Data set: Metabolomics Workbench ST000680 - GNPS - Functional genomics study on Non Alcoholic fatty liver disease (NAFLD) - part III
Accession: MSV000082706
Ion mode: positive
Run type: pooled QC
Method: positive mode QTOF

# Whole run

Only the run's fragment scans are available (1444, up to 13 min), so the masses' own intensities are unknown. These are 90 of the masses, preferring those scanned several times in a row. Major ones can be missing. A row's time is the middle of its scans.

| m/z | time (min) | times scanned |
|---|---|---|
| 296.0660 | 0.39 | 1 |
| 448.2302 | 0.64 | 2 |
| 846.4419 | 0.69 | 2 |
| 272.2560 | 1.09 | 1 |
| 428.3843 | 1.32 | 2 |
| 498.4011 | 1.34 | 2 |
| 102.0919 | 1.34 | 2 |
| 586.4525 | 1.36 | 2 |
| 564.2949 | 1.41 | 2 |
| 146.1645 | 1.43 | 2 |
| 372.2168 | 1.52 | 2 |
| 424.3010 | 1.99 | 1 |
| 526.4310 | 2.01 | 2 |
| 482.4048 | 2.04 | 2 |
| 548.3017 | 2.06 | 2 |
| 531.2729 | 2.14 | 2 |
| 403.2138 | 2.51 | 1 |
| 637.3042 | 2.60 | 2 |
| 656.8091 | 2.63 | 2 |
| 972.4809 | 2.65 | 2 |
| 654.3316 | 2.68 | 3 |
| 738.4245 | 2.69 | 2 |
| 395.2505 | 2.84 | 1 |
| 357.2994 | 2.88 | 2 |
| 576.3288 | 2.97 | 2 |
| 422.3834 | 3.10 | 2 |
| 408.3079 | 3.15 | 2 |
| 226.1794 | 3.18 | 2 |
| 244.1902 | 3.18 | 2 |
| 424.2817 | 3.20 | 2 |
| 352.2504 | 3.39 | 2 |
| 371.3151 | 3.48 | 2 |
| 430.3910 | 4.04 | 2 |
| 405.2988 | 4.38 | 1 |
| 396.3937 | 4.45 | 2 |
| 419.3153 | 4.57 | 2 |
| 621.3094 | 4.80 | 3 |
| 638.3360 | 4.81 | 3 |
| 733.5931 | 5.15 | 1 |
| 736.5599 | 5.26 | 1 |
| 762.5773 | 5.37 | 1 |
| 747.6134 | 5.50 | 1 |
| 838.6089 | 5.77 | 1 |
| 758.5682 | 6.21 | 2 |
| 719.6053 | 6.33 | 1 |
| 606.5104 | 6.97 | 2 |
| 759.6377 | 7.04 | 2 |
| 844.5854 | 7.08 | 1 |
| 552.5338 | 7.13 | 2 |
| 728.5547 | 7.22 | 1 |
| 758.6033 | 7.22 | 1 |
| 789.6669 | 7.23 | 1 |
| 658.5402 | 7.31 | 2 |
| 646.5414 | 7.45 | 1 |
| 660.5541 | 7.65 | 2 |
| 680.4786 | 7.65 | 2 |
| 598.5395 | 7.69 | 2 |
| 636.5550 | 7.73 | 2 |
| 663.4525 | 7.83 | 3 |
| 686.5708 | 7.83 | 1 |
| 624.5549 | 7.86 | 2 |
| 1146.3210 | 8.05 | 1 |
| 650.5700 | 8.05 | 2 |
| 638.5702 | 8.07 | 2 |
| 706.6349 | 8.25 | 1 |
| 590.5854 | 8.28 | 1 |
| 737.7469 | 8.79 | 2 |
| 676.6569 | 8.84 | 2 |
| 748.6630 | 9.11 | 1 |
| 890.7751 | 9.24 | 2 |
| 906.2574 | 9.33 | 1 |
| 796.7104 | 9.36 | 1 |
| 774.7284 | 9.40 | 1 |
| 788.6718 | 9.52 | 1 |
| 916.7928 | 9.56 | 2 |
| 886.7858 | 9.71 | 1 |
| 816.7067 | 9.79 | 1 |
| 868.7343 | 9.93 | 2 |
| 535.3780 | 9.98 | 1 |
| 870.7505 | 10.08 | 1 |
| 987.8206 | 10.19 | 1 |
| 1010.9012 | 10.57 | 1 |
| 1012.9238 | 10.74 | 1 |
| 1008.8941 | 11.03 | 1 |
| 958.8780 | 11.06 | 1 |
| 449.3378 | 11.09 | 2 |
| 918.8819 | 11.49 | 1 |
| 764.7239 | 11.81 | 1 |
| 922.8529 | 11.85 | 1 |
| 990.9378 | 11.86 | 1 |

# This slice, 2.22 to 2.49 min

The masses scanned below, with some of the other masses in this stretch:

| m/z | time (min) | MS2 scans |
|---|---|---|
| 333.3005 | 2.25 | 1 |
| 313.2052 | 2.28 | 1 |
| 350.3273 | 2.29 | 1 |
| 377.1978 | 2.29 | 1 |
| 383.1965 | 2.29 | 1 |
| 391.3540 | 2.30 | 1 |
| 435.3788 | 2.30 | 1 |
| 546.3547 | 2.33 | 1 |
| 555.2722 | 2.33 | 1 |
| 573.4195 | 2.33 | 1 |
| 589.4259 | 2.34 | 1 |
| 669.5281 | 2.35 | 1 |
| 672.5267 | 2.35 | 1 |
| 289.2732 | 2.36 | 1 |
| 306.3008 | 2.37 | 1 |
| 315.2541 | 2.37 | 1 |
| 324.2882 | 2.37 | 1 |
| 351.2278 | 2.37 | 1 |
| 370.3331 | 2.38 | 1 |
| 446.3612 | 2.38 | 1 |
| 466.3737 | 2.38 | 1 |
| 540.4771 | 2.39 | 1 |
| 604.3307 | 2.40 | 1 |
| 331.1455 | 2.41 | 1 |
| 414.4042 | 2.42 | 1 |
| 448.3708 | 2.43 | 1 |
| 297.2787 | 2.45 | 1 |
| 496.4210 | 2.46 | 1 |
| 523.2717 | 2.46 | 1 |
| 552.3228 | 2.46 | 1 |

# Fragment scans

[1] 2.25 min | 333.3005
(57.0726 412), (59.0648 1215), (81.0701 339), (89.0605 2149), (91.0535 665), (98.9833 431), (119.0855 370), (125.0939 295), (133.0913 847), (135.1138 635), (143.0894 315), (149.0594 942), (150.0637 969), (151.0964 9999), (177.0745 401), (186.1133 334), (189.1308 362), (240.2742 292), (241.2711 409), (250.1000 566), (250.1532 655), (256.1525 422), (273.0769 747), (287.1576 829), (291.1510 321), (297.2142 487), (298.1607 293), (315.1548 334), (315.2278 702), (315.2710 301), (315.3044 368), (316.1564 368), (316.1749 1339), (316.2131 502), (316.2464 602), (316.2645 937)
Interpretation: C19H41O4+; most likely C19H40O4 as [M+H]+. No structure assigned. Class: Organooxygen compounds.
Assigned peaks:
  91.0535: C7H7+
  151.0964: C6H15O4+
Chance of each structure for C19H40O4 [M+H]+:
  2-[2-(2-tridecoxyethoxy)ethoxy]ethanol, CCCCCCCCCCCCCOCCOCCOCCO (44%)
  2-[2-(2-tridecan-6-yloxyethoxy)ethoxy]ethanol, CCCCCCCC(CCCCC)OCCOCCOCCO (4%)
  2-[2-[2-(11-methyldodecoxy)ethoxy]ethoxy]ethanol, CC(C)CCCCCCCCCCOCCOCCOCCO (3%)
  not listed (49%)

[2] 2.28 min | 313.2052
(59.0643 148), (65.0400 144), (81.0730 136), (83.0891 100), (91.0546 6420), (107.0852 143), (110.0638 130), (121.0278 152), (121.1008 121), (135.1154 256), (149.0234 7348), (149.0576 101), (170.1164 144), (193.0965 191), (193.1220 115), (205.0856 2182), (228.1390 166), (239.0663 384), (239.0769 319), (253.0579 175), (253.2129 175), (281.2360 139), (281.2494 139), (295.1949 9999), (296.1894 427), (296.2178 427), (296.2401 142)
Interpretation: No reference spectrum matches. No confident formula. Losses from the precursor: H2O to 295.1949. By mass alone: 91.0546 C7H7+.

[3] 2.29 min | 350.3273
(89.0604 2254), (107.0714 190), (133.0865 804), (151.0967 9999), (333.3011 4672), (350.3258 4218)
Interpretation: Elutes with scan 1, and together they fit one molecule, C19H40O4, as [M+H]+ there and [M+NH4]+ here. [M+NH4]+ of C19H40O4; a weak lead is 2-[2-(2-tridecoxyethoxy)ethoxy]ethanol, CCCCCCCCCCCCCOCCOCCOCCO or something close to it. Class: Organooxygen compounds.
Assigned peaks:
  151.0967: C6H15O4+
  333.3011: C19H41O4+ (NH3 lost)
  350.3258: precursor

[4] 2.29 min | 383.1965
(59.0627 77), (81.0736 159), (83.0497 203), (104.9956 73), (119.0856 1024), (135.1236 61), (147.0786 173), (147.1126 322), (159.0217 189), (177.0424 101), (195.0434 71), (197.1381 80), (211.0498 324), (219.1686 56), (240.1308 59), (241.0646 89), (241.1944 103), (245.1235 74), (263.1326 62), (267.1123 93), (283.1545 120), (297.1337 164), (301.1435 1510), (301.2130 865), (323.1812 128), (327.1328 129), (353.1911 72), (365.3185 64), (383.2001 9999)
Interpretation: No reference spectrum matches. No confident formula. By mass alone: 147.1126 C6H15N2O2+, 119.0856 C9H11+, 83.0497 C5H7O+.

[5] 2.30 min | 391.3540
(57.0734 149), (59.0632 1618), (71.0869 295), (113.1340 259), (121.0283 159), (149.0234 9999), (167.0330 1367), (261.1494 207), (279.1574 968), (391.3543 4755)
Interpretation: Best ion formula, uncertain: C21H47N2O4+. Another ion of the same compound would help confirm this.

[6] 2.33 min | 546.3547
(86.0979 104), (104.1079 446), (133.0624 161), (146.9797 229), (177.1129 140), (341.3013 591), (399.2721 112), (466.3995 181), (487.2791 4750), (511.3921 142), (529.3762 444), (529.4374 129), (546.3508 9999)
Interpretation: Probably LPC 18:0, C26H54NO7P, as [M+Na]+.
Assigned peaks:
  104.1079: C5H14NO+
  487.2791: C23H45NaO7P+ (C3H9N lost)
  546.3508: precursor

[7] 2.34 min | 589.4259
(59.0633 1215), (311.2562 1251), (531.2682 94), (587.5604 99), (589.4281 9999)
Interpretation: C30H62NaO9+; most likely C30H62O9 as [M+Na]+. No structure assigned. Class: Organooxygen compounds. Another ion of the same compound would help confirm this.

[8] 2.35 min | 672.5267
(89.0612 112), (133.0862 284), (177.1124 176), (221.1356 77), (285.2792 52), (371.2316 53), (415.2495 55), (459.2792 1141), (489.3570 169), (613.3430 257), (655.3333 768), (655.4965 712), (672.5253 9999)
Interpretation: C34H74NO11+; most likely C34H70O11 as [M+NH4]+. No structure assigned.
Assigned peaks:
  133.0862: C6H13O3+
  177.1124: C8H17O4+
  285.2792: C18H37O2+
  459.2792: C20H43O11+
  655.4965: C34H71O11+ (NH3 lost)
  672.5253: precursor
Chance of each structure for C34H70O11 [M+NH4]+:
  CCCCCCCCCCCCCCOCCOCCOCCOCCOCCOCCOCCOCCOCCOCCO (35%)
  CCCCCCCCCCCCC(C)OCCOCCOCCOCCOCCOCCOCCOCCOCCOCCO (in silico) (5%)
  not listed (60%)

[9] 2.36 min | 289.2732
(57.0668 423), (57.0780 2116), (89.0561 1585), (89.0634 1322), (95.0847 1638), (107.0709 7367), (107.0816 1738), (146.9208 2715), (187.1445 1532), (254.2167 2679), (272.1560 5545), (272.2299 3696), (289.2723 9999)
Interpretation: Best ion formula, uncertain: C17H37O3+.

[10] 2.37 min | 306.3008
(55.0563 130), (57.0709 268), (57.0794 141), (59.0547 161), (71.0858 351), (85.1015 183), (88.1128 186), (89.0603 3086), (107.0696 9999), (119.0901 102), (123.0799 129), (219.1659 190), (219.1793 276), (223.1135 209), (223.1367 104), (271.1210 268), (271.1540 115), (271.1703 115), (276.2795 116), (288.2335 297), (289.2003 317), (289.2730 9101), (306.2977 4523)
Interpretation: C17H40NO3+; most likely C17H36O3 as [M+NH4]+. No structure assigned. Class: Organooxygen compounds.
Assigned peaks:
  107.0696: C4H11O3+
  289.2730: C17H37O3+ (NH3 lost)
  306.2977: precursor
Chance of each structure for C17H36O3 [M+NH4]+:
  2-(2-tridecoxyethoxy)ethanol, CCCCCCCCCCCCCOCCOCCO (44%)
  2-[2-(11-methyldodecoxy)ethoxy]ethanol, CC(C)CCCCCCCCCCOCCOCCO (3%)
  not listed (53%)

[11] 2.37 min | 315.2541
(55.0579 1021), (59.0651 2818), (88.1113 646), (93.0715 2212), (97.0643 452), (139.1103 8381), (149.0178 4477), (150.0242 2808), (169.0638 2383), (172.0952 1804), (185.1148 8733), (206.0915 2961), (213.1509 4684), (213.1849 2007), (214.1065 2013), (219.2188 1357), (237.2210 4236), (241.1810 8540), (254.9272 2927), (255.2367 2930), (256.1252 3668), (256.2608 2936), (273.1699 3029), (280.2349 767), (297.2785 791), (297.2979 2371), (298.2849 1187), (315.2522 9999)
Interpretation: Best ion formula, uncertain: C18H35O4+.

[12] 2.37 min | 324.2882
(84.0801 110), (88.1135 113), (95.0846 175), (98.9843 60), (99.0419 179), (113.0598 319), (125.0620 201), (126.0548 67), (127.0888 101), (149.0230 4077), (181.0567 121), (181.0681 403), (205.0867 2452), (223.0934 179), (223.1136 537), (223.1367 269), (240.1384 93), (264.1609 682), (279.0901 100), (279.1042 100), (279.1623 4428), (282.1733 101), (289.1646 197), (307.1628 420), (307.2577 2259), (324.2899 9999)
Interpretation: Best ion formula, uncertain: C20H38NO2+. This spectrum alone may not be enough to confirm it.

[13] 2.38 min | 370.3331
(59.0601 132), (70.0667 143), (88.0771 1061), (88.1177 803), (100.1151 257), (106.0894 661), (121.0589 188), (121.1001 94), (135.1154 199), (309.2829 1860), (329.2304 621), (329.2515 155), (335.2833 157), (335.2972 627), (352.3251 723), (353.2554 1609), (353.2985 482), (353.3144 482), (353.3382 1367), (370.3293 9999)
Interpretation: Best ion formula, uncertain: C22H44NO3+. This scan alone may not settle the call.

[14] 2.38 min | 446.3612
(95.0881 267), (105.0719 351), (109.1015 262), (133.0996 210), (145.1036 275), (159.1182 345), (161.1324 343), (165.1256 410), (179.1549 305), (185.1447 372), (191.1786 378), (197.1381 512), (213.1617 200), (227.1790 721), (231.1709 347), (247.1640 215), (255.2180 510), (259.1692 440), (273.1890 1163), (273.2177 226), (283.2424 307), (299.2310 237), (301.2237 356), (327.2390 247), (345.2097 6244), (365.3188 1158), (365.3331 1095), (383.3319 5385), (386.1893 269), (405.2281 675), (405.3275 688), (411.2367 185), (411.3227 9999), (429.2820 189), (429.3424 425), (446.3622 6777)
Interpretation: C28H48NO3+; most likely C28H44O3 as [M+NH4]+. No structure assigned.
Assigned peaks:
  227.1790: C17H23+
  259.1692: C17H23O2+
  365.3188: C27H41+
  383.3319: C27H43O+ (CH5NO2 lost)
  411.3227: C28H43O2+ (H2O + NH3 lost)
  446.3622: precursor
Chance of each structure for C28H44O3 [M+NH4]+:
  CC1CCC2(C(=O)O)CCC3C(=CCC4C3(C)CCC3C(C)(C)C(O)CCC34C)C2C1 (33%)
  CC1CCCC2(C(=O)O)CCC3C(=CCC4C3(C)CCC3C(C)(C)C(O)CCC34C)C12 (14%)
  C=C(C)C1CCC2(C(=O)O)CCC3C(CCC4C3CCC3C(C)(C)C(O)CCC43C)C12 (4%)
  CC1C(O)CCC2(C)C1CCC1(C)C3CCC4(C(=O)O)CCC(C)(C)CC4C3=CCC12 (4%)
  not listed (45%)

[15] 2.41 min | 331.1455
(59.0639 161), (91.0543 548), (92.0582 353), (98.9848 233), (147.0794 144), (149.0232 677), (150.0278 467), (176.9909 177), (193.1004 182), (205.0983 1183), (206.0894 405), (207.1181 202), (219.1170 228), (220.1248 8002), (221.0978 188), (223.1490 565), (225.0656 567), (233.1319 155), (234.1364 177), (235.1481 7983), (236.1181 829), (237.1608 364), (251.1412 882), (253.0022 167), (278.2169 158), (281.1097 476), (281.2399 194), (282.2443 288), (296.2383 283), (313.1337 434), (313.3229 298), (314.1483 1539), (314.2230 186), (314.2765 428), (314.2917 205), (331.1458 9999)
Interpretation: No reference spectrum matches. Tentative formulas, best first: C18H20FN2O3+, score 0.53. If right, neutral C18H19FN2O3, [M+H]+. Under C18H20FN2O3+: fragments: 313.1337 C18H18FN2O2+, 281.1097 C17H14FN2O+, 251.1412 C18H19O+, 235.1481 C15H20FO+, 149.0232 C8H5O3+.

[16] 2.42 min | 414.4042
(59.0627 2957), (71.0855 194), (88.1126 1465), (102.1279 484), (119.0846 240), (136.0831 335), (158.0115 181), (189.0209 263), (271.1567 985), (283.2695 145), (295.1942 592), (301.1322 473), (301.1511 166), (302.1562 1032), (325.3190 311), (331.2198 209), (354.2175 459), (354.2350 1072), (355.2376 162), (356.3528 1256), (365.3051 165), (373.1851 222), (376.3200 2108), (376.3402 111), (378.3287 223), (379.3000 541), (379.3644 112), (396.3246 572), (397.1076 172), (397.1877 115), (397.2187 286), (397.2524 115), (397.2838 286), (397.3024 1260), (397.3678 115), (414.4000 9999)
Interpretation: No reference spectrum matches. No confident formula. By mass alone: 102.1279 C6H16N+, 88.1126 C5H14N+, 71.0855 C5H11+.

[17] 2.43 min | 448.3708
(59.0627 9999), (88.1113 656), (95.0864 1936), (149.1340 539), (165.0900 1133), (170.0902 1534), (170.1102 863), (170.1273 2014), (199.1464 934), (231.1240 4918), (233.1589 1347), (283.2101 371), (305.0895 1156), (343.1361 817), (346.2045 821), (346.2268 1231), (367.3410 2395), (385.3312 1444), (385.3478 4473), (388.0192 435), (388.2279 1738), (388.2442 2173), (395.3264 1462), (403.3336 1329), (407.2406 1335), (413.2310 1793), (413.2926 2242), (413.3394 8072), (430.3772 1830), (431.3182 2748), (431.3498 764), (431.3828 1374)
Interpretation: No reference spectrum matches. No confident formula. By mass alone: 95.0864 C7H11+, 88.1113 C5H14N+.

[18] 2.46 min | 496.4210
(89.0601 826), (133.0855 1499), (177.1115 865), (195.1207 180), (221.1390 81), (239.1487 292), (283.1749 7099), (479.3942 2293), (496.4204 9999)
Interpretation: C26H58NO7+; most likely C26H54O7 as [M+NH4]+. No structure assigned. Class: Organooxygen compounds.
Assigned peaks:
  239.1487: C10H23O6+
  283.1749: C12H27O7+
  479.3942: C26H55O7+ (NH3 lost)
  496.4204: precursor

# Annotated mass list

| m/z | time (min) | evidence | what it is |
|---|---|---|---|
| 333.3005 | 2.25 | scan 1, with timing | probably [M+H]+ of the molecule that gives 350.3273 (tentatively 2-[2-(2-tridecoxyethoxy)ethoxy]ethanol or an isomer), usually a lab contaminant |
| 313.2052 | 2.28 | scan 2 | unknown |
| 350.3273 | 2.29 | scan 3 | tentatively 2-[2-(2-tridecoxyethoxy)ethoxy]ethanol or an isomer, C19H40O4 [M+NH4]+, usually a lab contaminant |
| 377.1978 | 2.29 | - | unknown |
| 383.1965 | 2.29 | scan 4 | unknown |
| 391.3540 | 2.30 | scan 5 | tentatively C21H47N2O4+ |
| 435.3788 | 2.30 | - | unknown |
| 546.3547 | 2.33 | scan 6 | likely LPC 18:0, C26H54NO7P [M+Na]+ |
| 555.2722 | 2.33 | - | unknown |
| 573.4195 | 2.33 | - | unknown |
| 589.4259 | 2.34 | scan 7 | probably C30H62O9 [M+Na]+ |
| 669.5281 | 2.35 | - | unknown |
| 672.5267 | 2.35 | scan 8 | probably C34H70O11 [M+NH4]+ |
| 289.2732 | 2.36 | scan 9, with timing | probably [M+H]+ of the molecule that gives 306.3008 (C17H36O3), in a PEG-type series, so probably a contaminant |
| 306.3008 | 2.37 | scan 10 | probably C17H36O3 [M+NH4]+, in a PEG-type series, so probably a contaminant |
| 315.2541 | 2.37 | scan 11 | tentatively C18H35O4+ |
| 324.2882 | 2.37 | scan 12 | tentatively C20H38NO2+ |
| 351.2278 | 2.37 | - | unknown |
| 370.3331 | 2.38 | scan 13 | tentatively C22H44NO3+ |
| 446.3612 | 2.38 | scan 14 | probably C28H44O3 [M+NH4]+ |
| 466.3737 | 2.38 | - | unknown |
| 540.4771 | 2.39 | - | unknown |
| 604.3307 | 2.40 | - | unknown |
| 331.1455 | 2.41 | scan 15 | unknown |
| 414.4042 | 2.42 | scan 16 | unknown |
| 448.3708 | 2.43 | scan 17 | unknown |
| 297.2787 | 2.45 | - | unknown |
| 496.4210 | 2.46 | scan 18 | probably C26H54O7 [M+NH4]+ |
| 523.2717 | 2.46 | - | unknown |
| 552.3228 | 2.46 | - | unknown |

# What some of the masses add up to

- At 2.29 min, 2 masses probably come from one molecule, tentatively 2-[2-(2-tridecoxyethoxy)ethoxy]ethanol or an isomer (C19H40O4), usually a lab contaminant: 350.3273 [M+NH4]+ and 333.3005 [M+H]+.
- At 2.37 min, 2 masses probably come from one molecule, C17H36O3, in a PEG-type series, so probably a contaminant: 306.3008 [M+NH4]+ and 289.2732 [M+H]+.